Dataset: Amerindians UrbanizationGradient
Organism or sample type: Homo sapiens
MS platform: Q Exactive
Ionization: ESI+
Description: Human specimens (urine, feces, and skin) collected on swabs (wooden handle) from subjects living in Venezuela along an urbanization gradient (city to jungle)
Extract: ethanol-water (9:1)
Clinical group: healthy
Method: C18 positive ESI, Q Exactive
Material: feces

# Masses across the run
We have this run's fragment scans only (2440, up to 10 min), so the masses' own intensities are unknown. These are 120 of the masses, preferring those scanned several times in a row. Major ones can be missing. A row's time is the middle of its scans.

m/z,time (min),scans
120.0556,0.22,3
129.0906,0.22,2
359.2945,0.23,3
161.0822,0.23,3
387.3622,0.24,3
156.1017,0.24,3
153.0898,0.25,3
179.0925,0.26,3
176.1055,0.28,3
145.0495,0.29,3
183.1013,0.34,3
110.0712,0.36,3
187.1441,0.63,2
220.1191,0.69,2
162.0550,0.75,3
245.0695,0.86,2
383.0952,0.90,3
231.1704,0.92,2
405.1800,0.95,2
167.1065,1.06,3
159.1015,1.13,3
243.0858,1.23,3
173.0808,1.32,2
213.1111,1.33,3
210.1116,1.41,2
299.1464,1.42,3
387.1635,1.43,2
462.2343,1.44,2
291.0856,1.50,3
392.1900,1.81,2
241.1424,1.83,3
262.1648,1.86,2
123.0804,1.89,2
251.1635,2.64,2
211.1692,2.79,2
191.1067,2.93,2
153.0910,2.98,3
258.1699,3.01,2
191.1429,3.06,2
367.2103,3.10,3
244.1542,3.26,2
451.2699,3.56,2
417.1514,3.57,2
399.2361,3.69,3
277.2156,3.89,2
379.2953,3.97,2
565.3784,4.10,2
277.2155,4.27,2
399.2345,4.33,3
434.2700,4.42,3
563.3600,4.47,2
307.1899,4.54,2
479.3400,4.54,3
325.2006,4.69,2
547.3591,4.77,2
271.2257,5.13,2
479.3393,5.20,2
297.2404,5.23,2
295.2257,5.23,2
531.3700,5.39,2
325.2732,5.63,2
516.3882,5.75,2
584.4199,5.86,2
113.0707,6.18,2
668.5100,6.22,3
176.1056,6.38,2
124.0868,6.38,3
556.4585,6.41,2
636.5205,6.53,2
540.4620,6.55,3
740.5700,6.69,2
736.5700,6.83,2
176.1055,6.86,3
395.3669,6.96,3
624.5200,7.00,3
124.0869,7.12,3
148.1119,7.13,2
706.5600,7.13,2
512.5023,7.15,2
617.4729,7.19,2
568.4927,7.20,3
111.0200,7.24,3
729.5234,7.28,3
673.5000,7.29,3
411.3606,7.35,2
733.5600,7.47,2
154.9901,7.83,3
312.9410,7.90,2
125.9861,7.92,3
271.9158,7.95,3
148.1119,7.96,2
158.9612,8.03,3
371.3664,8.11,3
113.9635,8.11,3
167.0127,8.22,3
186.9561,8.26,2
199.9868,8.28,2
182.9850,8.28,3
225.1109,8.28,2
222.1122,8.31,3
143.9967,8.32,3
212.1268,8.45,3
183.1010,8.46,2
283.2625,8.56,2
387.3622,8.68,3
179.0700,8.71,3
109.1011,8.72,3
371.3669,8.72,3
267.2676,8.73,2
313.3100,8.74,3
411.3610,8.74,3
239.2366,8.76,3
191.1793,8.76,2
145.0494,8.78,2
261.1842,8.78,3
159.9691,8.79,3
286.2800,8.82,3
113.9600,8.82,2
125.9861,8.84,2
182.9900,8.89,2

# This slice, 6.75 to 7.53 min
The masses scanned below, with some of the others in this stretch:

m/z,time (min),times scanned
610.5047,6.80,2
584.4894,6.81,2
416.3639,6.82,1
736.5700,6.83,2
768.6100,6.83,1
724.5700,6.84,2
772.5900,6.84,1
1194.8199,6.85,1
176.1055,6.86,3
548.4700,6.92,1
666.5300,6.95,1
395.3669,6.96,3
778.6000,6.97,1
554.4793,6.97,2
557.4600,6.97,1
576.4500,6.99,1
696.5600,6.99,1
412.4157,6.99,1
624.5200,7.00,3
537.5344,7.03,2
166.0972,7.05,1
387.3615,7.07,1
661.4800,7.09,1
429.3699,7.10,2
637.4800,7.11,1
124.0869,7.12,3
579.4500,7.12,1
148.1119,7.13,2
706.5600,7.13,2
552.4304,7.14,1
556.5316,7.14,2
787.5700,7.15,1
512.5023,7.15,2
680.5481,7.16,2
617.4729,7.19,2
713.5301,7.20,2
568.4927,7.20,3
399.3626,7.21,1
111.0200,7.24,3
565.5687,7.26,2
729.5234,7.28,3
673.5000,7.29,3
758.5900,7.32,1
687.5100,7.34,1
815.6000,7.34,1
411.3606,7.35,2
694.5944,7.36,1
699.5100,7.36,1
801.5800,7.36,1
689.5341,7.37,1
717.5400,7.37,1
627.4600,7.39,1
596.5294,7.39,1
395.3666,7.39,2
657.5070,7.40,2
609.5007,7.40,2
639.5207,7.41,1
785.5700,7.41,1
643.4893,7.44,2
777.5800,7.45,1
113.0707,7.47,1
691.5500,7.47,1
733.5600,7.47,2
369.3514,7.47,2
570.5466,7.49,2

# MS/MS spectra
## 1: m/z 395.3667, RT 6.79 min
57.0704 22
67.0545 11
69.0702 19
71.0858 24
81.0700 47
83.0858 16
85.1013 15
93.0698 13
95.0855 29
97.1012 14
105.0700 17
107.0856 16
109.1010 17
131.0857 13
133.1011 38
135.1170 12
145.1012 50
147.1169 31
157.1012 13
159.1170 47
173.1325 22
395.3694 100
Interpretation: C29H47+; most likely C29H50O2 as [M+H-2H2O]+. No structure assigned. Estimated probability 0.86. Class: Steroids and steroid derivatives.
Peak formulas, by exact mass: 395.3694 C29H47+ (precursor) | 173.1325 C13H17+ | 159.1170 C12H15+ | 157.1012 C12H13+ | 147.1169 C11H15+ | 145.1012 C11H13+ | 131.0857 C10H11+ | 109.1010 C8H13+ | 107.0856 C8H11+ | 105.0700 C8H9+ | 97.1012 C7H13+ | 95.0855 C7H11+ | 93.0698 C7H9+ | 85.1013 C6H13+ | 83.0858 C6H11+ | 81.0700 C6H9+ | 71.0858 C5H11+ | 69.0702 C5H9+ | 67.0545 C5H7+ | 57.0704 C4H9+

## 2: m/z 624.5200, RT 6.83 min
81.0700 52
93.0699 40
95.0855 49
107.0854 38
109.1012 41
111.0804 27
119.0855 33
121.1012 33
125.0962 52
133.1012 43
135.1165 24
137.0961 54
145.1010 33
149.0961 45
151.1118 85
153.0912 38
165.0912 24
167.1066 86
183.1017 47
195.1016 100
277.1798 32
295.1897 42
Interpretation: Tentative composition C37H70NO6+. Estimated probability 0.52.
Peak formulas, by exact mass: 295.1897 C17H27O4+ | 277.1798 C17H25O3+ | 195.1016 C11H15O3+ | 183.1017 C10H15O3+ | 167.1066 C10H15O2+ | 165.0912 C10H13O2+ | 153.0912 C9H13O2+ | 151.1118 C10H15O+ | 149.0961 C10H13O+ | 145.1010 C11H13+ | 137.0961 C9H13O+ | 119.0855 C9H11+ | 111.0804 C7H11O+ | 109.1012 C8H13+ | 107.0854 C8H11+ | 95.0855 C7H11+ | 93.0699 C7H9+ | 81.0700 C6H9+

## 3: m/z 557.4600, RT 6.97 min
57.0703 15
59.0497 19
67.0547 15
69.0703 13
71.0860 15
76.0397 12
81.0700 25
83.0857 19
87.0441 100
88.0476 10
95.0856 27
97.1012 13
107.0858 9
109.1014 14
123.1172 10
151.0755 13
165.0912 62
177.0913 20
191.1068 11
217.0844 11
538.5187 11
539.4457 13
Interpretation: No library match. No formula scored well. By mass alone: 123.1172 C9H15+, 109.1014 C8H13+, 107.0858 C8H11+, 97.1012 C7H13+, 95.0856 C7H11+, 87.0441 C4H7O2+, 83.0857 C6H11+, 81.0700 C6H9+, 76.0397 C2H6NO2+, 71.0860 C5H11+, 69.0703 C5H9+, 67.0547 C5H7+, 59.0497 C3H7O+, 57.0703 C4H9+.

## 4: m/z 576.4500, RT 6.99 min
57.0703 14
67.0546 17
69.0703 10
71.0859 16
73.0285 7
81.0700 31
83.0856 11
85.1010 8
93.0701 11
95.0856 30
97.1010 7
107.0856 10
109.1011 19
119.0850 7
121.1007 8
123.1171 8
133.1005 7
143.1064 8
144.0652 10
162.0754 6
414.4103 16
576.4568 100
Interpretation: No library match. No formula scored well. By mass alone: 144.0652 C6H10NO3+, 123.1171 C9H15+, 119.0850 C9H11+, 109.1011 C8H13+, 107.0856 C8H11+, 97.1010 C7H13+, 95.0856 C7H11+, 93.0701 C7H9+, 85.1010 C6H13+, 83.0856 C6H11+, 81.0700 C6H9+, 73.0285 C3H5O2+, 71.0859 C5H11+, 69.0703 C5H9+, 67.0546 C5H7+, 57.0703 C4H9+.

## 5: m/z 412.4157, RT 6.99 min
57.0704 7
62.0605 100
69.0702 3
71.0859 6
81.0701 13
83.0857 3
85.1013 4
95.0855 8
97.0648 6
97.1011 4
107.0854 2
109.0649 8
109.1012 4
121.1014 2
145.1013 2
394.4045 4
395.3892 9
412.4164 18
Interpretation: Level 3: NAE 24:0 | C26H53NO2 | [M+H]+.
Peak formulas, by exact mass: 412.4164 C26H54NO2+ (precursor) | 395.3892 C26H51O2+ (loss of NH3) | 109.0649 C7H9O+ | 97.1011 C7H13+ | 97.0648 C6H9O+ | 95.0855 C7H11+ | 81.0701 C6H9+ | 71.0859 C5H11+ | 62.0605 C2H8NO+ | 57.0704 C4H9+

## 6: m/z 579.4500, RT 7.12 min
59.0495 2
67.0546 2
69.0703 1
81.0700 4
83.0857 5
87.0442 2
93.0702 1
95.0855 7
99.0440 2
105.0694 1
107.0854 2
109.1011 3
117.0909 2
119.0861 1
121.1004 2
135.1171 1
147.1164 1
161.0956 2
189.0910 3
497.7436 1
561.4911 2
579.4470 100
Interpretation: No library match. Tentative formulas, best first: C37H59N2O3+, score 0.09; C30H64N2O6P+, score 0.09. By mass alone: 147.1164 C11H15+, 119.0861 C9H11+, 109.1011 C8H13+, 107.0854 C8H11+, 105.0694 C8H9+, 99.0440 C5H7O2+, 95.0855 C7H11+, 93.0702 C7H9+, 87.0442 C4H7O2+, 83.0857 C6H11+, 81.0700 C6H9+, 69.0703 C5H9+, 67.0546 C5H7+, 59.0495 C3H7O+.

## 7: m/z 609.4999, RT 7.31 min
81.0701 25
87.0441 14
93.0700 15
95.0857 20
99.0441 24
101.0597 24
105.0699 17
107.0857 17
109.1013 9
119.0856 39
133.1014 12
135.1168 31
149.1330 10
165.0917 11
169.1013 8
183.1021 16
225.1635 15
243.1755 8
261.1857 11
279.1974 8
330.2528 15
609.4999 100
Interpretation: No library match. Tentative formulas, best first: C39H65N2O3+, score 0.19. By mass alone: 169.1013 C13H13+, 165.0917 C10H13O2+, 149.1330 C11H17+, 119.0856 C9H11+, 109.1013 C8H13+, 107.0857 C8H11+, 105.0699 C8H9+, 101.0597 C5H9O2+, 99.0441 C5H7O2+, 95.0857 C7H11+, 93.0700 C7H9+, 87.0441 C4H7O2+, 81.0701 C6H9+.

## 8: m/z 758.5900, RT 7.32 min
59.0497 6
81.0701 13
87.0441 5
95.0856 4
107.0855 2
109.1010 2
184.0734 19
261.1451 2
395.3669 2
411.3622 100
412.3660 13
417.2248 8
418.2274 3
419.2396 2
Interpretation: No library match. No formula scored well. By mass alone: 81.0701 C6H9+, 59.0497 C3H7O+.

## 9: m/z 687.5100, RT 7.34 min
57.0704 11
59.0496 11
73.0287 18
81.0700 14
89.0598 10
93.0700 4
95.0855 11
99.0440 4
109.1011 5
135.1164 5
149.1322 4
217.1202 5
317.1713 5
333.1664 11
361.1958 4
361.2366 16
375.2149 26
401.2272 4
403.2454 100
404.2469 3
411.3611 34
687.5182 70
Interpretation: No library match. No formula scored well. By mass alone: 95.0855 C7H11+, 89.0598 C4H9O2+, 81.0700 C6H9+, 73.0287 C3H5O2+, 59.0496 C3H7O+, 57.0704 C4H9+.

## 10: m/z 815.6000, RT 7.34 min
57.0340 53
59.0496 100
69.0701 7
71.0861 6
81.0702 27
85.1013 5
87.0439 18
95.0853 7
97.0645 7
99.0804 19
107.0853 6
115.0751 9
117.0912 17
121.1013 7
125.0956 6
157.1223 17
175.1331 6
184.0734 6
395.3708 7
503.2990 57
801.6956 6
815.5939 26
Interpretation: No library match. No formula scored well. By mass alone: 157.1223 C9H17O2+, 117.0912 C6H13O2+, 107.0853 C8H11+, 99.0804 C6H11O+, 95.0853 C7H11+, 87.0439 C4H7O2+, 85.1013 C6H13+, 81.0702 C6H9+, 71.0861 C5H11+, 69.0701 C5H9+, 59.0496 C3H7O+, 57.0340 C3H5O+.

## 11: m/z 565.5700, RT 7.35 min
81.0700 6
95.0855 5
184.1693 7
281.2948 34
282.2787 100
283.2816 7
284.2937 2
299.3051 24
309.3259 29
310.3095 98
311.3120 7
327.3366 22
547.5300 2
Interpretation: Likely N-[2-(hexadecanoylamino)ethyl]octadecanamide, CCCCCCCCCCCCCCCCCC(=O)NCCNC(=O)CCCCCCCCCCCCCCC or a close isomer (C36H72N2O2, [M+H]+). Estimated probability 0.73. Class: Fatty Acyls.
Peak formulas, by exact mass: 327.3366 C20H43N2O+ | 310.3095 C20H40NO+ | 309.3259 C20H41N2+ | 299.3051 C18H39N2O+ | 282.2787 C18H36NO+ | 281.2948 C18H37N2+ | 184.1693 C11H22NO+ | 95.0855 C7H11+ | 81.0700 C6H9+

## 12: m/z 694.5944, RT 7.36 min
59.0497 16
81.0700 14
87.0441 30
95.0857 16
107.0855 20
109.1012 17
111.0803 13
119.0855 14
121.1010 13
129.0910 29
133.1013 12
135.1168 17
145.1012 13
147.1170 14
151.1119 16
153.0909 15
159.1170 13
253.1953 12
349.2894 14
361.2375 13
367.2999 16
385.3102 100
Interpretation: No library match. Tentative formulas, best first: C42H80NO6+, score 0.16. By mass alone: 159.1170 C12H15+, 151.1119 C10H15O+, 147.1170 C11H15+, 145.1012 C11H13+, 129.0910 C7H13O2+, 119.0855 C9H11+, 109.1012 C8H13+, 107.0855 C8H11+, 95.0857 C7H11+, 87.0441 C4H7O2+, 81.0700 C6H9+, 59.0497 C3H7O+.

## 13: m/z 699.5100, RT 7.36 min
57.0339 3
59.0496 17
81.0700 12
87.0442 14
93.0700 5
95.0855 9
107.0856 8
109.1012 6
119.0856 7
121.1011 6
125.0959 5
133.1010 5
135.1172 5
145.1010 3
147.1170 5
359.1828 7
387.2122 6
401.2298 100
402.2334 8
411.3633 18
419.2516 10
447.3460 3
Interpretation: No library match. No formula scored well. By mass alone: 119.0856 C9H11+, 109.1012 C8H13+, 107.0856 C8H11+, 95.0855 C7H11+, 93.0700 C7H9+, 87.0442 C4H7O2+, 81.0700 C6H9+, 59.0496 C3H7O+.

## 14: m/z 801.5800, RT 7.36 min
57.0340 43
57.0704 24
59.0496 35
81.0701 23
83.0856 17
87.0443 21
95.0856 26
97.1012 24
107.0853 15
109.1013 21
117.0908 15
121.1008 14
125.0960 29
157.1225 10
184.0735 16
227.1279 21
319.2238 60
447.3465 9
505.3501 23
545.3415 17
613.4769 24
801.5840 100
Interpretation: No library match. No formula scored well. By mass alone: 157.1225 C9H17O2+, 109.1013 C8H13+, 107.0853 C8H11+, 97.1012 C7H13+, 95.0856 C7H11+, 87.0443 C4H7O2+, 83.0856 C6H11+, 81.0701 C6H9+, 59.0496 C3H7O+, 57.0704 C4H9+, 57.0340 C3H5O+.

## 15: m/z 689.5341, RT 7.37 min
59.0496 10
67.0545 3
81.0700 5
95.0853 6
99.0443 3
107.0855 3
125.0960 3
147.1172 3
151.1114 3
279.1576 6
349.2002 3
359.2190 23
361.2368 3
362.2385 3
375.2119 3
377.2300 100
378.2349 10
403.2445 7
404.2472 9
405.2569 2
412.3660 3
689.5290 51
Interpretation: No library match. No formula scored well. By mass alone: 95.0853 C7H11+, 81.0700 C6H9+, 59.0496 C3H7O+.

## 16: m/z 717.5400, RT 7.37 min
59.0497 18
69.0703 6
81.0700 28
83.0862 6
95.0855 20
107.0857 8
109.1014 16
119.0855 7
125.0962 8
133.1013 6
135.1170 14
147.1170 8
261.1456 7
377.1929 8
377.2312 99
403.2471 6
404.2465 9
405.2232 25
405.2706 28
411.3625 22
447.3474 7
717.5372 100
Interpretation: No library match. No formula scored well. By mass alone: 147.1170 C11H15+, 119.0855 C9H11+, 109.1014 C8H13+, 107.0857 C8H11+, 95.0855 C7H11+, 83.0862 C6H11+, 81.0700 C6H9+, 69.0703 C5H9+, 59.0497 C3H7O+.

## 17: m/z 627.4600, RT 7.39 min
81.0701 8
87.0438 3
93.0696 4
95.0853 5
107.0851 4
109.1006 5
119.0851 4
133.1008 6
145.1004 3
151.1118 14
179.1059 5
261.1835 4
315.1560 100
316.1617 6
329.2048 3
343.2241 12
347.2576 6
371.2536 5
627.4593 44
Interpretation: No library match. No formula scored well. By mass alone: 151.1118 C10H15O+, 109.1006 C8H13+, 81.0701 C6H9+.

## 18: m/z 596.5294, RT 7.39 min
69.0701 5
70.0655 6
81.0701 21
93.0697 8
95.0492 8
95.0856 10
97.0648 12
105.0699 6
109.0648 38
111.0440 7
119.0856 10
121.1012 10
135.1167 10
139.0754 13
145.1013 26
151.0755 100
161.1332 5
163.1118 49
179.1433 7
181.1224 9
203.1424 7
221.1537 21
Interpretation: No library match. No formula scored well. By mass alone: 163.1118 C11H15O+, 161.1332 C12H17+, 145.1013 C11H13+, 119.0856 C9H11+, 111.0440 C6H7O2+, 109.0648 C7H9O+, 105.0699 C8H9+, 97.0648 C6H9O+, 95.0856 C7H11+, 95.0492 C6H7O+, 93.0697 C7H9+, 81.0701 C6H9+, 70.0655 C4H8N+, 69.0701 C5H9+.

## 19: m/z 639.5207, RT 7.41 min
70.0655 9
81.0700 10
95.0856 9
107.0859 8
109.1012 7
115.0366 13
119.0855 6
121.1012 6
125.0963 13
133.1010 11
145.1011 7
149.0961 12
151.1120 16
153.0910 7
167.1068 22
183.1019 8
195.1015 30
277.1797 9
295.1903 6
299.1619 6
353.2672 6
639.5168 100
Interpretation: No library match. No formula scored well. By mass alone: 151.1120 C10H15O+, 149.0961 C10H13O+, 145.1011 C11H13+, 119.0855 C9H11+, 109.1012 C8H13+, 107.0859 C8H11+, 95.0856 C7H11+, 81.0700 C6H9+, 70.0655 C4H8N+.

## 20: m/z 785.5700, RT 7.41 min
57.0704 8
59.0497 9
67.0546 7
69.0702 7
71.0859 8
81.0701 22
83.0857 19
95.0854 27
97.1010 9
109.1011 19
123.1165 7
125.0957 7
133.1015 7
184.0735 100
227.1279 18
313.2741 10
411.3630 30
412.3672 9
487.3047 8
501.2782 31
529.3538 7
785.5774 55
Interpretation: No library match. No formula scored well. By mass alone: 123.1165 C9H15+, 109.1011 C8H13+, 97.1010 C7H13+, 95.0854 C7H11+, 83.0857 C6H11+, 81.0701 C6H9+, 71.0859 C5H11+, 69.0702 C5H9+, 67.0546 C5H7+, 59.0497 C3H7O+, 57.0704 C4H9+.

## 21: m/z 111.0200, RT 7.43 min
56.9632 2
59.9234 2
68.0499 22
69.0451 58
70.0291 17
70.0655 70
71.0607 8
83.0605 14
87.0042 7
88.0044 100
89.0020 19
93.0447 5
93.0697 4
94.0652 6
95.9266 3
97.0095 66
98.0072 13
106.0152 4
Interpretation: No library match. No formula scored well.

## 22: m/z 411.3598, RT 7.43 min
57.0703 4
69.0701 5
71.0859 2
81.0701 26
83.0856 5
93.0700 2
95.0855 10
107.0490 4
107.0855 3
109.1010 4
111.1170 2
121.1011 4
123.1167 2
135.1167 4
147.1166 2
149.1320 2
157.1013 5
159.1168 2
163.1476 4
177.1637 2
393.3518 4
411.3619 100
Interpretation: C29H47O+; most likely C29H46O as [M+H]+. No structure assigned. Estimated probability 0.81. Class: Steroids and steroid derivatives.
Possible structures (probability): Stigmasta-3,5-dien-7-one, CCC(CCC(C)C1CCC2C3C(=O)C=C4C=CCCC4(C)C3CCC12C)C(C)C as [M+H]+ 32% | CCC(CCC(C)C1CCC2C3C(=O)C=C4CC(O)CCC4(C)C3CCC12C)C(C)C as [M+H-H2O]+ 6% | Stigmasta-4,6-dien-3-one, CCC(CCC(C)C1CCC2C3C=CC4=CC(=O)CCC4(C)C3CCC12C)C(C)C as [M+H]+ 4% | not listed 58%
Peak formulas, by exact mass: 411.3619 C29H47O+ (precursor) | 393.3518 C29H45+ (loss of H2O) | 177.1637 C13H21+ | 163.1476 C12H19+ | 159.1168 C12H15+ | 157.1013 C12H13+ | 149.1320 C11H17+ | 147.1166 C11H15+ | 123.1167 C9H15+ | 111.1170 C8H15+ | 109.1010 C8H13+ | 107.0855 C8H11+ | 107.0490 C7H7O+ | 95.0855 C7H11+ | 93.0700 C7H9+ | 83.0856 C6H11+ | 81.0701 C6H9+ | 71.0859 C5H11+ | 69.0701 C5H9+ | 57.0703 C4H9+

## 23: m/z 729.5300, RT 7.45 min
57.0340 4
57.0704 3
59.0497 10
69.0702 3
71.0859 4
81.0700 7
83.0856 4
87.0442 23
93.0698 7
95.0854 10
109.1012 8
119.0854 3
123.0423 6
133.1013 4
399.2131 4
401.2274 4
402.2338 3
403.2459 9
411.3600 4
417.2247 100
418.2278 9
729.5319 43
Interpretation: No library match. No formula scored well. By mass alone: 109.1012 C8H13+, 95.0854 C7H11+, 93.0698 C7H9+, 87.0442 C4H7O2+, 81.0700 C6H9+, 59.0497 C3H7O+.

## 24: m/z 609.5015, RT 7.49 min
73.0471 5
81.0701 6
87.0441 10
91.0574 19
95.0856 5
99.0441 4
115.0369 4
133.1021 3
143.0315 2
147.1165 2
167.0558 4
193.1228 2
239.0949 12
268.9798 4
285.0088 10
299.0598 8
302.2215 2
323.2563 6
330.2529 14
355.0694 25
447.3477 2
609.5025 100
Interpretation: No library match. No formula scored well. By mass alone: 147.1165 C11H15+, 99.0441 C5H7O2+, 95.0856 C7H11+, 87.0441 C4H7O2+, 81.0701 C6H9+.

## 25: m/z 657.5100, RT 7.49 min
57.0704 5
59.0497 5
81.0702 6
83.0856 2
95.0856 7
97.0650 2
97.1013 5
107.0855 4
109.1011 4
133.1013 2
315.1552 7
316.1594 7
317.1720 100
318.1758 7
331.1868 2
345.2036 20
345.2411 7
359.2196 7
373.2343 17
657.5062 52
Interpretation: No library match. No formula scored well. By mass alone: 95.0856 C7H11+, 81.0702 C6H9+.

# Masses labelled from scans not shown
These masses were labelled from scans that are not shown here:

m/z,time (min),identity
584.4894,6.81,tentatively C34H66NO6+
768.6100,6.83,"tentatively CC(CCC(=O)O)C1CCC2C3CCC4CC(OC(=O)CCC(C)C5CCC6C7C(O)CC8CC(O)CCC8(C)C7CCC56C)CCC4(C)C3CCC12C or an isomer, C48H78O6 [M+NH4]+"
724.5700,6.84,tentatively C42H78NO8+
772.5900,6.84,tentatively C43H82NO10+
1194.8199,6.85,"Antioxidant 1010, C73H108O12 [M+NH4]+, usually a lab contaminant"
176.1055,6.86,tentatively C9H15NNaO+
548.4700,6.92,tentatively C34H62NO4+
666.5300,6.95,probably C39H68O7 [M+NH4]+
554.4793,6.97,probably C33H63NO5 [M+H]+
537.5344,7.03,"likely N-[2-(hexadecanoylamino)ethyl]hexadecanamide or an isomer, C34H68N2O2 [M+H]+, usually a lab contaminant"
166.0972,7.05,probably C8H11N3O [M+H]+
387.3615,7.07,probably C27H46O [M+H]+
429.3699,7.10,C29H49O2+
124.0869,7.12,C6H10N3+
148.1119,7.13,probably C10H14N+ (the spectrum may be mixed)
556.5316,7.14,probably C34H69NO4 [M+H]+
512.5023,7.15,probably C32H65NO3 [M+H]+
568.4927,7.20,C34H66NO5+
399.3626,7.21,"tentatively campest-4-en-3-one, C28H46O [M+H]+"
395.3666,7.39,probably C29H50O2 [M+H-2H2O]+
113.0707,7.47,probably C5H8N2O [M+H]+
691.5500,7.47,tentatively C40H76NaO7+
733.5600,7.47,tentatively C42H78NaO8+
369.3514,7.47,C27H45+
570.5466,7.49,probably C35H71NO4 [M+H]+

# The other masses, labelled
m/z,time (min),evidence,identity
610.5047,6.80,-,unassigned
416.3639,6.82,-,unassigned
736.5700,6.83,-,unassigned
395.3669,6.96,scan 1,probably C29H50O2 [M+H-2H2O]+
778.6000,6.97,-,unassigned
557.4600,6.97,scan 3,unassigned
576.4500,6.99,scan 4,unassigned
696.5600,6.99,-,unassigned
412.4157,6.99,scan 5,"NAE 24:0, C26H53NO2 [M+H]+"
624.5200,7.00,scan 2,tentatively C37H70NO6+
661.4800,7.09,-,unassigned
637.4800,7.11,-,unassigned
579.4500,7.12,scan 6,unassigned
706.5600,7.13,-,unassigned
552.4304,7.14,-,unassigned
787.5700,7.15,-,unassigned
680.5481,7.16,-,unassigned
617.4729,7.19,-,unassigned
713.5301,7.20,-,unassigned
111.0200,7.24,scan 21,unassigned
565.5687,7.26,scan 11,"likely N-[2-(hexadecanoylamino)ethyl]octadecanamide or an isomer, C36H72N2O2 [M+H]+, usually a lab contaminant"
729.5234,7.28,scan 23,unassigned
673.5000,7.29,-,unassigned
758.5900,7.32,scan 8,unassigned
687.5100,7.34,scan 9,unassigned
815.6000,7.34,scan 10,unassigned
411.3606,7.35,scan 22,probably C29H46O [M+H]+
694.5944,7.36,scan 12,unassigned
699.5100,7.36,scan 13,unassigned
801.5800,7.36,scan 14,unassigned
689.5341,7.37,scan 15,unassigned
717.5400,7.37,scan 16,unassigned
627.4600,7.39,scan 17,unassigned
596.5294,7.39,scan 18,unassigned
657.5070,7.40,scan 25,unassigned
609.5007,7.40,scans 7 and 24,unassigned
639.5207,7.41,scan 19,unassigned
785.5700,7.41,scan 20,unassigned
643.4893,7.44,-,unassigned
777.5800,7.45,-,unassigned